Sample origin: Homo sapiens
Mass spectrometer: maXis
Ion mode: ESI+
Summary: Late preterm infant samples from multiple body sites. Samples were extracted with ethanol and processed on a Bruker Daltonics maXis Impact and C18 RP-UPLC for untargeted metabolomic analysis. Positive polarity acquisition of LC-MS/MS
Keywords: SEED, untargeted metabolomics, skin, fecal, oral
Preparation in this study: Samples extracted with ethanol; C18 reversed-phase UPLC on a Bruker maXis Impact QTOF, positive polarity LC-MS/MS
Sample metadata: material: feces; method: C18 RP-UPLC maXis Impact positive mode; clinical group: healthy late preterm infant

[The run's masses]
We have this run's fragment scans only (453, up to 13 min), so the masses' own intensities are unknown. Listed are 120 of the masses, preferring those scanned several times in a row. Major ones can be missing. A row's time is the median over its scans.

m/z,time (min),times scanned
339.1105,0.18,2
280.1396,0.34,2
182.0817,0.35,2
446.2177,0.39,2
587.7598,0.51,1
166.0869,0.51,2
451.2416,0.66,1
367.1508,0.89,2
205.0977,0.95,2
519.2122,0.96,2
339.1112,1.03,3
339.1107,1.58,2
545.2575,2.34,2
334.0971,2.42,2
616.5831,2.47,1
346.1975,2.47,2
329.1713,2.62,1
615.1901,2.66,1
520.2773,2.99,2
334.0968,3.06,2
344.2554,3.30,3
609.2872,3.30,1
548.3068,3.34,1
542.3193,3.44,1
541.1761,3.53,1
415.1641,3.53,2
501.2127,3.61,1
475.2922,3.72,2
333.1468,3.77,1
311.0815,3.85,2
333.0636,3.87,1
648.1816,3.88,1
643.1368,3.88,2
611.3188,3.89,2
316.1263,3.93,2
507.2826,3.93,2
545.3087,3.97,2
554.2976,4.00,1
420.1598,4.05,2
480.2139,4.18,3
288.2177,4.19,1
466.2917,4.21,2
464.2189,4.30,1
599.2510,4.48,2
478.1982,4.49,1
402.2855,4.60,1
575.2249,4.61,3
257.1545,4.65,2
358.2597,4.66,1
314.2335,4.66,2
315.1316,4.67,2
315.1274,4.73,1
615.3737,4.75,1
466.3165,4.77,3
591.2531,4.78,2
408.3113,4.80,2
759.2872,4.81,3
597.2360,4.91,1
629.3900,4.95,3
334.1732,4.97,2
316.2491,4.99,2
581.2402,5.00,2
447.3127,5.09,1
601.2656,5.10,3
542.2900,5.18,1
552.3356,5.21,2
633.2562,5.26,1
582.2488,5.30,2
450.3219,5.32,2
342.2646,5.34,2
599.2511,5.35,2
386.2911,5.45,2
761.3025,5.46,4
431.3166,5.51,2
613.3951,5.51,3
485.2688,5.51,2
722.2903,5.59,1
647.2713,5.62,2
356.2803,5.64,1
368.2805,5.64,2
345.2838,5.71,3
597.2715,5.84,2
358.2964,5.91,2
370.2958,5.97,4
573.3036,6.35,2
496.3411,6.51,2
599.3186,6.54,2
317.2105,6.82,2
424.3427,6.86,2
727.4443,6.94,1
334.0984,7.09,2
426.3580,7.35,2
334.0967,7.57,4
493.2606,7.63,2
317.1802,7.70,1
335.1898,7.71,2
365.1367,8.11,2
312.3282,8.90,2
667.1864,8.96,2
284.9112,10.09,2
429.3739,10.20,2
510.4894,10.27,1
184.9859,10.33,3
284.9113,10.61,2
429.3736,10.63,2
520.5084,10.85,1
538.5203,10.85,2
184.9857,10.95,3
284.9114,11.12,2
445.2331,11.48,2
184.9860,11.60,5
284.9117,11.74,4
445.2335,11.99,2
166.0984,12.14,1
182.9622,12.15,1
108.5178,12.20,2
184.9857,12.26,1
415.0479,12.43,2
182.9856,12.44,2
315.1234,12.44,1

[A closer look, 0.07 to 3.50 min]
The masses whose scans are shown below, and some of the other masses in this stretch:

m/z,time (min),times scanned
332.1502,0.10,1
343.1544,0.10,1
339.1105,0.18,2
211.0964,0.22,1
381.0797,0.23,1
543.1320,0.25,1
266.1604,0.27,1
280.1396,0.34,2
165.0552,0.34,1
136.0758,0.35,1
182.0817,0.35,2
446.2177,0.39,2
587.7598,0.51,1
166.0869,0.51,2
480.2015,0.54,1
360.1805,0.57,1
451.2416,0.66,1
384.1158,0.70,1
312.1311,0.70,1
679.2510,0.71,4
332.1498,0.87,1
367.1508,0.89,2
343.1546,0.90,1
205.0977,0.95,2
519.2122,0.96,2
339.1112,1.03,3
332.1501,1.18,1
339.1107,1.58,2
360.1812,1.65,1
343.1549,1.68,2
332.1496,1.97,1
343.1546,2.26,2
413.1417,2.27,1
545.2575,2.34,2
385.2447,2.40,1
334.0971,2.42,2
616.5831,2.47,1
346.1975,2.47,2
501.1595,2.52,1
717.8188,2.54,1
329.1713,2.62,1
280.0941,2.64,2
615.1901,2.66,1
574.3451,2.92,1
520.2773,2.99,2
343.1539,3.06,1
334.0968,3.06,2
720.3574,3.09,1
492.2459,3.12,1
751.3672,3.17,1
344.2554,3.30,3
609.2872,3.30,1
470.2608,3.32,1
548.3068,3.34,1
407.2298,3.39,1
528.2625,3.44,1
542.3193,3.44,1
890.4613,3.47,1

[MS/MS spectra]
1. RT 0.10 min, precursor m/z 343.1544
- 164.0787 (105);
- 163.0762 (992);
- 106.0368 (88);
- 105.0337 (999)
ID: [M+H]+ of C20H22O5; best candidate, uncertain: Di(propylene glycol) dibenzoate, CC(COCC(C)OC(=O)c1ccccc1)OC(=O)c1ccccc1. Likely class: Benzene and substituted derivatives.
Structure candidates for C20H22O5 [M+H]+, most likely first:
Di(propylene glycol) dibenzoate, CC(COCC(C)OC(=O)c1ccccc1)OC(=O)c1ccccc1: 0.61
2-(2-benzoyloxypropoxy)propyl benzoate, CC(COC(=O)c1ccccc1)OCC(C)OC(=O)c1ccccc1: 0.11
3-(3-benzoyloxypropoxy)propyl benzoate, O=C(OCCCOCCCOC(=O)c1ccccc1)c1ccccc1: 0.10
2-(1-benzoyloxypropan-2-yloxy)propyl benzoate, CC(COC(=O)c1ccccc1)OC(C)COC(=O)c1ccccc1: 0.09
not listed: 0.09

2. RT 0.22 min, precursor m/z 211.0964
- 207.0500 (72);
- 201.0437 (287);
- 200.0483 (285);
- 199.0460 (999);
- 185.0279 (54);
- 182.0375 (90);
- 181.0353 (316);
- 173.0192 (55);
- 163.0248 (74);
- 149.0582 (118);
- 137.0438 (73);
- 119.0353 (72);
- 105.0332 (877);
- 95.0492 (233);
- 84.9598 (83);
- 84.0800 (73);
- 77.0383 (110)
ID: The ion is C11H15O4+. Some main peaks are unassigned, so the spectrum may be mixed.

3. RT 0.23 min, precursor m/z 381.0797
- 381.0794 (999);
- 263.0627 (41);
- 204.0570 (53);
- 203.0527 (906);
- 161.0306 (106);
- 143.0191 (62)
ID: Formula: undetermined. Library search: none.

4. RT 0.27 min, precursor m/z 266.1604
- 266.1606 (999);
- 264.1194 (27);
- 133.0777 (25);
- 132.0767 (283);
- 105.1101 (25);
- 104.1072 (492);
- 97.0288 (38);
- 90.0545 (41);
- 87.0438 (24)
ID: Neutral losses: C6H10O5 to 104.1072. Tentative composition C11H24NO6+.

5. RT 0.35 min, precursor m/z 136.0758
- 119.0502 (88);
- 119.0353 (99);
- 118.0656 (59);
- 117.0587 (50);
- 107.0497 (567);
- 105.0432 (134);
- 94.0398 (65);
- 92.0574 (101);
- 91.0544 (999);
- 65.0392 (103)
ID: The ion is C8H10NO+. Possibly formed in the source.

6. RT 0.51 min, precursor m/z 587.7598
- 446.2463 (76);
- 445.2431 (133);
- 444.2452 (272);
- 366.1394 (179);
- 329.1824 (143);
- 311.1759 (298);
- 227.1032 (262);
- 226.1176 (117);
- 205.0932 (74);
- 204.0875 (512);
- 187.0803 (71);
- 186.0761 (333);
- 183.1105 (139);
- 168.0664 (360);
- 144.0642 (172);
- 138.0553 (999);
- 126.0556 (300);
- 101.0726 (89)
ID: By mass alone: 168.0664 C8H10NO3+, 138.0553 C7H8NO2+, 126.0556 C6H8NO2+. Formula: undetermined. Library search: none.

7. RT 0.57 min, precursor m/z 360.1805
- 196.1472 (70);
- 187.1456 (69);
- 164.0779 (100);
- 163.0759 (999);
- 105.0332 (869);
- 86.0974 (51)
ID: [M+NH4]+ of C20H22O5; best candidate, uncertain: Di(propylene glycol) dibenzoate, CC(COCC(C)OC(=O)c1ccccc1)OC(=O)c1ccccc1. Likely class: Benzene and substituted derivatives.
Structure candidates for C20H22O5 [M+NH4]+, most likely first:
Di(propylene glycol) dibenzoate, CC(COCC(C)OC(=O)c1ccccc1)OC(=O)c1ccccc1: 0.62
2-(2-benzoyloxypropoxy)propyl benzoate, CC(COC(=O)c1ccccc1)OCC(C)OC(=O)c1ccccc1: 0.14
2-(1-benzoyloxypropan-2-yloxy)propyl benzoate, CC(COC(=O)c1ccccc1)OC(C)COC(=O)c1ccccc1: 0.06
3-(3-benzoyloxypropoxy)propyl benzoate, O=C(OCCCOCCCOC(=O)c1ccccc1)c1ccccc1: 0.04
not listed: 0.14

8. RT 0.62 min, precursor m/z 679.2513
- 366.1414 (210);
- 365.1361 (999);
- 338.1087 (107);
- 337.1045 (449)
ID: Tentative formulas, best first: C35H39N2O12+, score 0.09. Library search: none.

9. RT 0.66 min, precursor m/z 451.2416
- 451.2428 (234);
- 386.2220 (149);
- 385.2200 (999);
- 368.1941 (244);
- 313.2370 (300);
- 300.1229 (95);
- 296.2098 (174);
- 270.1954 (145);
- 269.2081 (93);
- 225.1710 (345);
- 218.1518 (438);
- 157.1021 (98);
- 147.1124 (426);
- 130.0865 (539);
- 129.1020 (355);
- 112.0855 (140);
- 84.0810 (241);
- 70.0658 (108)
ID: Tentative composition C18H35N4O9+. Likely class: Carboxylic acids and derivatives.
Structure candidates for C18H34N4O9 [M+H]+, most likely first:
O=C(O)CN1CCN(CC(=O)O)CCN(C(CO)C(O)CO)CCN(CC(=O)O)CC1: 0.47
not listed: 0.53

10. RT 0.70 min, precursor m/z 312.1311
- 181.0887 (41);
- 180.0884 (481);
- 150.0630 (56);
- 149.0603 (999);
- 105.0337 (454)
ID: Neutral losses: C5H8O4 to 180.0884. [M+H]+ of C12H17N5O5; best candidate, uncertain: N2,N2-Dimethylguanosine, CN(C)c1nc2c(ncn2C2OC(CO)C(O)C2O)c(=O)[nH]1. Likely class: Purine nucleosides.
Structure candidates for C12H17N5O5 [M+H]+, most likely first:
N2,N2-Dimethylguanosine, CN(C)c1nc2c(ncn2C2OC(CO)C(O)C2O)c(=O)[nH]1: 0.68
not listed: 0.32

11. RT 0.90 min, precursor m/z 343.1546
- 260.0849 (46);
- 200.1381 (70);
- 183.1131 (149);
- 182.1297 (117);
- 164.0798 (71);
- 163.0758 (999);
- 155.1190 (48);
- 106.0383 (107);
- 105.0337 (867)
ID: [M+H]+ of C20H22O5; best candidate, uncertain: Di(propylene glycol) dibenzoate, CC(COCC(C)OC(=O)c1ccccc1)OC(=O)c1ccccc1. Likely class: Benzene and substituted derivatives.
Structure candidates for C20H22O5 [M+H]+, most likely first:
Di(propylene glycol) dibenzoate, CC(COCC(C)OC(=O)c1ccccc1)OC(=O)c1ccccc1: 0.60
2-(2-benzoyloxypropoxy)propyl benzoate, CC(COC(=O)c1ccccc1)OCC(C)OC(=O)c1ccccc1: 0.11
3-(3-benzoyloxypropoxy)propyl benzoate, O=C(OCCCOCCCOC(=O)c1ccccc1)c1ccccc1: 0.10
2-(1-benzoyloxypropan-2-yloxy)propyl benzoate, CC(COC(=O)c1ccccc1)OC(C)COC(=O)c1ccccc1: 0.09
not listed: 0.10

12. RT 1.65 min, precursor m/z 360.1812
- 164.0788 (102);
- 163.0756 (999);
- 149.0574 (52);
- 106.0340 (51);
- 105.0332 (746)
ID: [M+NH4]+ of C20H22O5; best candidate, uncertain: Di(propylene glycol) dibenzoate, CC(COCC(C)OC(=O)c1ccccc1)OC(=O)c1ccccc1. Likely class: Benzene and substituted derivatives.
Structure candidates for C20H22O5 [M+NH4]+, most likely first:
Di(propylene glycol) dibenzoate, CC(COCC(C)OC(=O)c1ccccc1)OC(=O)c1ccccc1: 0.63
2-(2-benzoyloxypropoxy)propyl benzoate, CC(COC(=O)c1ccccc1)OCC(C)OC(=O)c1ccccc1: 0.14
2-(1-benzoyloxypropan-2-yloxy)propyl benzoate, CC(COC(=O)c1ccccc1)OC(C)COC(=O)c1ccccc1: 0.06
3-(3-benzoyloxypropoxy)propyl benzoate, O=C(OCCCOCCCOC(=O)c1ccccc1)c1ccccc1: 0.04
not listed: 0.13

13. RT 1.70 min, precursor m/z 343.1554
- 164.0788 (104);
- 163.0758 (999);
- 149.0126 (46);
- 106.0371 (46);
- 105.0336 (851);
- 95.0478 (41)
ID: [M+H]+ of C20H22O5; best candidate, uncertain: Di(propylene glycol) dibenzoate, CC(COCC(C)OC(=O)c1ccccc1)OC(=O)c1ccccc1. Likely class: Benzene and substituted derivatives.
Structure candidates for C20H22O5 [M+H]+, most likely first:
Di(propylene glycol) dibenzoate, CC(COCC(C)OC(=O)c1ccccc1)OC(=O)c1ccccc1: 0.61
2-(2-benzoyloxypropoxy)propyl benzoate, CC(COC(=O)c1ccccc1)OCC(C)OC(=O)c1ccccc1: 0.11
3-(3-benzoyloxypropoxy)propyl benzoate, O=C(OCCCOCCCOC(=O)c1ccccc1)c1ccccc1: 0.10
2-(1-benzoyloxypropan-2-yloxy)propyl benzoate, CC(COC(=O)c1ccccc1)OC(C)COC(=O)c1ccccc1: 0.09
not listed: 0.09

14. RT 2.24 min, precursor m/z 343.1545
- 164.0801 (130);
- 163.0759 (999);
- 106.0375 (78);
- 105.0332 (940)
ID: [M+H]+ of C20H22O5; best candidate, uncertain: Di(propylene glycol) dibenzoate, CC(COCC(C)OC(=O)c1ccccc1)OC(=O)c1ccccc1. Likely class: Benzene and substituted derivatives.
Structure candidates for C20H22O5 [M+H]+, most likely first:
Di(propylene glycol) dibenzoate, CC(COCC(C)OC(=O)c1ccccc1)OC(=O)c1ccccc1: 0.61
2-(2-benzoyloxypropoxy)propyl benzoate, CC(COC(=O)c1ccccc1)OCC(C)OC(=O)c1ccccc1: 0.11
3-(3-benzoyloxypropoxy)propyl benzoate, O=C(OCCCOCCCOC(=O)c1ccccc1)c1ccccc1: 0.10
2-(1-benzoyloxypropan-2-yloxy)propyl benzoate, CC(COC(=O)c1ccccc1)OC(C)COC(=O)c1ccccc1: 0.09
not listed: 0.09

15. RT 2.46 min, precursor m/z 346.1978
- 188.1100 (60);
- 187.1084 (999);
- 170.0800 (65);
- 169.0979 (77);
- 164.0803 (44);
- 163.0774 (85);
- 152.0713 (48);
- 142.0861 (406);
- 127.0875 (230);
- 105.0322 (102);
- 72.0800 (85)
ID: Tentatively Asp-Val-Leu, CC(C)CC(NC(=O)C(NC(=O)C(N)CC(=O)O)C(C)C)C(=O)O or a related isomer (C15H27N3O6, [M+H]+). Likely class: Polypeptides.
Structure candidates for C15H27N3O6 [M+H]+, most likely first:
Asp-Val-Leu, CC(C)CC(NC(=O)C(NC(=O)C(N)CC(=O)O)C(C)C)C(=O)O: 0.18
Asp-Val-Ile, CCC(C)C(NC(=O)C(NC(=O)C(N)CC(=O)O)C(C)C)C(=O)O: 0.08
not listed: 0.74

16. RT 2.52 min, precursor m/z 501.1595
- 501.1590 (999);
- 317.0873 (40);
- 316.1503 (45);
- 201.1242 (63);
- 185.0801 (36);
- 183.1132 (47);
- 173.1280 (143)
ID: The ion is C20H30NaO13+. A better scan would help confirm this.

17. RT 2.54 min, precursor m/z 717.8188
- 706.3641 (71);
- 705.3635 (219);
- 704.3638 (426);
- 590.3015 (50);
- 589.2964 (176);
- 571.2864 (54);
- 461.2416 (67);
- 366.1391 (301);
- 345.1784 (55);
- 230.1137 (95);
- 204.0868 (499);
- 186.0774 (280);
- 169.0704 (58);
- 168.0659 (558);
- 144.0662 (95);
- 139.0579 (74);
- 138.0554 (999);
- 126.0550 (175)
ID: By mass alone: 144.0662 C6H10NO3+, 138.0554 C7H8NO2+. Formula: undetermined. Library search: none.

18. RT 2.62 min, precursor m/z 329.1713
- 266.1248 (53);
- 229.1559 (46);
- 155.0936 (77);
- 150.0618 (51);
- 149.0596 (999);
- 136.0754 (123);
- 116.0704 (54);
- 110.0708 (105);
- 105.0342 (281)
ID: By mass alone: 116.0704 C5H10NO2+, 110.0708 C5H8N3+. Formula: undetermined. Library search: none.

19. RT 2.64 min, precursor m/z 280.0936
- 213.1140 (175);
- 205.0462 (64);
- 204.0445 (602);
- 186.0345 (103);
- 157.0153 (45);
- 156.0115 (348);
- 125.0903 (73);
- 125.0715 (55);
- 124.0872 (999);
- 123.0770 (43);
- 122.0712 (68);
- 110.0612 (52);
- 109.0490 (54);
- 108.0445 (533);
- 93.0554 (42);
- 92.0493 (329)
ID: By mass alone: 125.0715 C6H9N2O+, 122.0712 C6H8N3+, 92.0493 C6H6N+. Formula: undetermined. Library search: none.

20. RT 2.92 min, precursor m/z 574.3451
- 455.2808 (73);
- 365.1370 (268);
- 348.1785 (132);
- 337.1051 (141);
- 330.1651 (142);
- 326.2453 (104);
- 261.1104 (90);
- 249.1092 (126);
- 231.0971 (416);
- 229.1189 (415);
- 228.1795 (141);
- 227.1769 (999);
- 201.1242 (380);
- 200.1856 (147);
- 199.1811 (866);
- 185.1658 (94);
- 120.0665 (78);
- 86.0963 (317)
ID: C26H48N5O9+; most likely C26H47N5O9 as [M+H]+. No structure assigned. Likely class: Polypeptides.

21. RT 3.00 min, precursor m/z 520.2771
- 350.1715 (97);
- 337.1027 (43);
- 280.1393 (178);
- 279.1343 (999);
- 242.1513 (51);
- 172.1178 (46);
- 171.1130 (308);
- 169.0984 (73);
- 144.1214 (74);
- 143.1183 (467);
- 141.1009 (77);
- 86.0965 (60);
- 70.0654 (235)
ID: C25H38N5O7+; most likely C25H37N5O7 as [M+H]+. No structure assigned. Likely class: Polypeptides.

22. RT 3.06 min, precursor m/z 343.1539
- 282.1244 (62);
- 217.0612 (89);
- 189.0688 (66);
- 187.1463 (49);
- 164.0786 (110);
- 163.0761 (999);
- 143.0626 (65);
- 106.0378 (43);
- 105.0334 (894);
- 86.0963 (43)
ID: [M+H]+ of C20H22O5; best candidate, uncertain: Di(propylene glycol) dibenzoate, CC(COCC(C)OC(=O)c1ccccc1)OC(=O)c1ccccc1. Likely class: Benzene and substituted derivatives.
Structure candidates for C20H22O5 [M+H]+, most likely first:
Di(propylene glycol) dibenzoate, CC(COCC(C)OC(=O)c1ccccc1)OC(=O)c1ccccc1: 0.60
2-(2-benzoyloxypropoxy)propyl benzoate, CC(COC(=O)c1ccccc1)OCC(C)OC(=O)c1ccccc1: 0.11
3-(3-benzoyloxypropoxy)propyl benzoate, O=C(OCCCOCCCOC(=O)c1ccccc1)c1ccccc1: 0.10
2-(1-benzoyloxypropan-2-yloxy)propyl benzoate, CC(COC(=O)c1ccccc1)OC(C)COC(=O)c1ccccc1: 0.09
not listed: 0.10

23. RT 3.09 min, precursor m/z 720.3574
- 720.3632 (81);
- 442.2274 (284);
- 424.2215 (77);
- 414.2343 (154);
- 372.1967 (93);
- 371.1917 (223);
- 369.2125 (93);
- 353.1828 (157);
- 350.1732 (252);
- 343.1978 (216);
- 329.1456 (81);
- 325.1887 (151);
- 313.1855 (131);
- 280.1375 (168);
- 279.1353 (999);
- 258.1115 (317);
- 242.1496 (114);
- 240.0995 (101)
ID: Tentative composition C33H50N7O11+.

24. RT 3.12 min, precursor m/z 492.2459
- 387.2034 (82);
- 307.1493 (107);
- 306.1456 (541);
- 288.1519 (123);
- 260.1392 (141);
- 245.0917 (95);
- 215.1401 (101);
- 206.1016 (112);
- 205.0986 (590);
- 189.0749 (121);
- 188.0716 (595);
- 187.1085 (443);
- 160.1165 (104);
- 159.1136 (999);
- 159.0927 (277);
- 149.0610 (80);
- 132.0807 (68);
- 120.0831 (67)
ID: C23H34N5O7+; most likely C23H33N5O7 as [M+H]+. No structure assigned.
Structure candidates for C23H33N5O7 [M+H]+, most likely first:
CC(C)C(NC(=O)C(N)CO)C(=O)NC(C(=O)NC(Cc1c[nH]c2ccccc12)C(=O)O)C(C)O (in silico): 0.18
not listed: 0.82

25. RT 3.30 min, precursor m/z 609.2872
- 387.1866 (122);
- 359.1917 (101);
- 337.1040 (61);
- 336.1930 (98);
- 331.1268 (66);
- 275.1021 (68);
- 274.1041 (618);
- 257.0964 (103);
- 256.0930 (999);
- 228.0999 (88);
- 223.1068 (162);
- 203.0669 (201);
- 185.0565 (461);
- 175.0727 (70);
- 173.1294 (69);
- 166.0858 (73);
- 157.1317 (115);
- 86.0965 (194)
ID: Tentative composition C27H41N6O10+.
Structure candidates for C27H40N6O10 [M+H]+, most likely first:
CCC(C)C(NC(=O)C(CCC(=O)O)NC(=O)CNC(=O)C(N)CO)C(=O)NCC(=O)NC(Cc1ccccc1)C(=O)O (in silico): 0.12
not listed: 0.88

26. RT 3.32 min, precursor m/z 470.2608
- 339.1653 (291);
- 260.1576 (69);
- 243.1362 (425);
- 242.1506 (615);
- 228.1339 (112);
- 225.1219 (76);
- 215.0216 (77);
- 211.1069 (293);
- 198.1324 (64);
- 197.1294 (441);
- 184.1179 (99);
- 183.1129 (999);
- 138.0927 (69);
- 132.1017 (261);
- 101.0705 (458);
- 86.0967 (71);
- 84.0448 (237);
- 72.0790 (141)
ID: C21H36N5O7+; most likely C21H35N5O7 as [M+H]+. No structure assigned. Likely class: Polypeptides.

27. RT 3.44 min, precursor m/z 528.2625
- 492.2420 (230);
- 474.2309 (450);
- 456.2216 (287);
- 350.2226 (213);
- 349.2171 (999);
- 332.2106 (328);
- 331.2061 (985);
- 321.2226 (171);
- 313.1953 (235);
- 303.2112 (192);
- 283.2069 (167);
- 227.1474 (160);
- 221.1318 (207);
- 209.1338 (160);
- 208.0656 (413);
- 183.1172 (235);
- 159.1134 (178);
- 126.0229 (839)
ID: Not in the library, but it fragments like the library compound (CC(CCC(=O)NCCS(=O)(=O)O)C1CCC2C3C(O)CC4CC(=O)CCC4(C)C3CC(O)C12C) offset by +13.9793 = +O -H2. That gives C26H41NO8S ([M+H]+). The link is tentative.

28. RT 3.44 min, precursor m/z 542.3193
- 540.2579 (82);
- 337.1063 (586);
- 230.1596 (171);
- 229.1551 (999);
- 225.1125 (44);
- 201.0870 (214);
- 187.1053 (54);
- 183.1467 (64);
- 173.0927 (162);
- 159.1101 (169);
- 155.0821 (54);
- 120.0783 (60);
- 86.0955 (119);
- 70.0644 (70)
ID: C25H44N5O8+; most likely C25H43N5O8 as [M+H]+. No structure assigned. Likely class: Polypeptides.

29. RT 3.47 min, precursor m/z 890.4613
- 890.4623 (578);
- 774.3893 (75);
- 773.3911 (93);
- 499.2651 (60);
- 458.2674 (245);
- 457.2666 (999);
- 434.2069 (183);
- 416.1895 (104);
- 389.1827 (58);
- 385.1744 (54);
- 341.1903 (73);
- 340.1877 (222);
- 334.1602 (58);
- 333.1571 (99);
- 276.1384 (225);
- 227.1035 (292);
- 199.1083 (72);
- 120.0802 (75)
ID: C41H64N9O13+; most likely C41H63N9O13 as [M+H]+. No structure assigned. Likely class: Carboxylic acids and derivatives.

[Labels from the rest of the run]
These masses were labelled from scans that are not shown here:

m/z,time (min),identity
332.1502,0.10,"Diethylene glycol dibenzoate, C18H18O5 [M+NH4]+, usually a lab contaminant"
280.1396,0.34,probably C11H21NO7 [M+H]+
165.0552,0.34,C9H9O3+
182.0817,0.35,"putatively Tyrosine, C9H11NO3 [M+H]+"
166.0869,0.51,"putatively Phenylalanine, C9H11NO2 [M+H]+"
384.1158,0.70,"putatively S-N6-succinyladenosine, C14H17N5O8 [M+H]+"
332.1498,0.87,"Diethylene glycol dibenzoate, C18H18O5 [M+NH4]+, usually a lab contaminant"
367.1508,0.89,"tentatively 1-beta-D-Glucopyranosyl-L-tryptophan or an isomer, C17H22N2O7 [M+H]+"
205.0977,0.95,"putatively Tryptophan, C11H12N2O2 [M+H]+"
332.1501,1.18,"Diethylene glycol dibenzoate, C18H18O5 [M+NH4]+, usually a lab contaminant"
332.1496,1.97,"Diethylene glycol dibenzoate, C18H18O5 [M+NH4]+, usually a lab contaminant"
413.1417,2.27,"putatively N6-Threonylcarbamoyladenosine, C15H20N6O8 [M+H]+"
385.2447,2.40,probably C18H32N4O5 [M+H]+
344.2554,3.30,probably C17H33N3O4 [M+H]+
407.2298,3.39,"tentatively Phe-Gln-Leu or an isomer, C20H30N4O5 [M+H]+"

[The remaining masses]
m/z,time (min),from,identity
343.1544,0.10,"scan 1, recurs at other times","tentatively Di(propylene glycol) dibenzoate, C20H22O5 [M+H]+, usually a lab contaminant (perhaps background, or a peak's tail)"
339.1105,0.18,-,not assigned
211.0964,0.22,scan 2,probably C11H15O4+ (the spectrum may be mixed)
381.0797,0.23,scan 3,not assigned
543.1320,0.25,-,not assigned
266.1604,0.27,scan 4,tentatively C11H24NO6+
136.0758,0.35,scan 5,C8H10NO+
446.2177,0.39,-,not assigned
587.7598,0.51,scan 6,not assigned
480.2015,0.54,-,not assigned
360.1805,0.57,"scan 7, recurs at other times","tentatively Di(propylene glycol) dibenzoate, C20H22O5 [M+NH4]+, usually a lab contaminant (perhaps background, or a peak's tail)"
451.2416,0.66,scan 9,tentatively C18H35N4O9+
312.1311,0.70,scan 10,"tentatively N2,N2-Dimethylguanosine, C12H17N5O5 [M+H]+"
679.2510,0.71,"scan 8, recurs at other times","not assigned (perhaps background, or a peak's tail)"
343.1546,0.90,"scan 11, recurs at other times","tentatively Di(propylene glycol) dibenzoate, C20H22O5 [M+H]+, usually a lab contaminant (perhaps background, or a peak's tail)"
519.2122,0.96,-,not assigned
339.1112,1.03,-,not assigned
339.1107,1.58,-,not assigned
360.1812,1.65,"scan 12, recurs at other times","tentatively Di(propylene glycol) dibenzoate, C20H22O5 [M+NH4]+, usually a lab contaminant (perhaps background, or a peak's tail)"
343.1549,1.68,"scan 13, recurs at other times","tentatively Di(propylene glycol) dibenzoate, C20H22O5 [M+H]+, usually a lab contaminant (perhaps background, or a peak's tail)"
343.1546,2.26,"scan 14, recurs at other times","tentatively Di(propylene glycol) dibenzoate, C20H22O5 [M+H]+, usually a lab contaminant (perhaps background, or a peak's tail)"
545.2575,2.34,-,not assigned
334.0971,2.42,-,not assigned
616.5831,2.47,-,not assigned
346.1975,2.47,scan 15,"tentatively Asp-Val-Leu or an isomer, C15H27N3O6 [M+H]+"
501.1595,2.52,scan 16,probably C20H30NaO13+
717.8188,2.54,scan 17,not assigned
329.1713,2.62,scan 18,not assigned
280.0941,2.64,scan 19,not assigned
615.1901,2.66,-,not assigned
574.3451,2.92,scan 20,probably C26H47N5O9 [M+H]+
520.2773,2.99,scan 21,probably C25H37N5O7 [M+H]+
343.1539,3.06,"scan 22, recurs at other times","tentatively Di(propylene glycol) dibenzoate, C20H22O5 [M+H]+, usually a lab contaminant (perhaps background, or a peak's tail)"
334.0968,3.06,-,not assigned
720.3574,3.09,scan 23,tentatively C33H50N7O11+
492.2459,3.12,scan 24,probably C23H33N5O7 [M+H]+
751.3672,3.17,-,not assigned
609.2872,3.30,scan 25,tentatively C27H41N6O10+
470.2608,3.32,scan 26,probably C21H35N5O7 [M+H]+
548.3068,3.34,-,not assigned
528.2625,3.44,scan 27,probably C26H41NO8S [M+H]+
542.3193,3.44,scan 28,probably C25H43N5O8 [M+H]+
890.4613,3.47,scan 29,probably C41H63N9O13 [M+H]+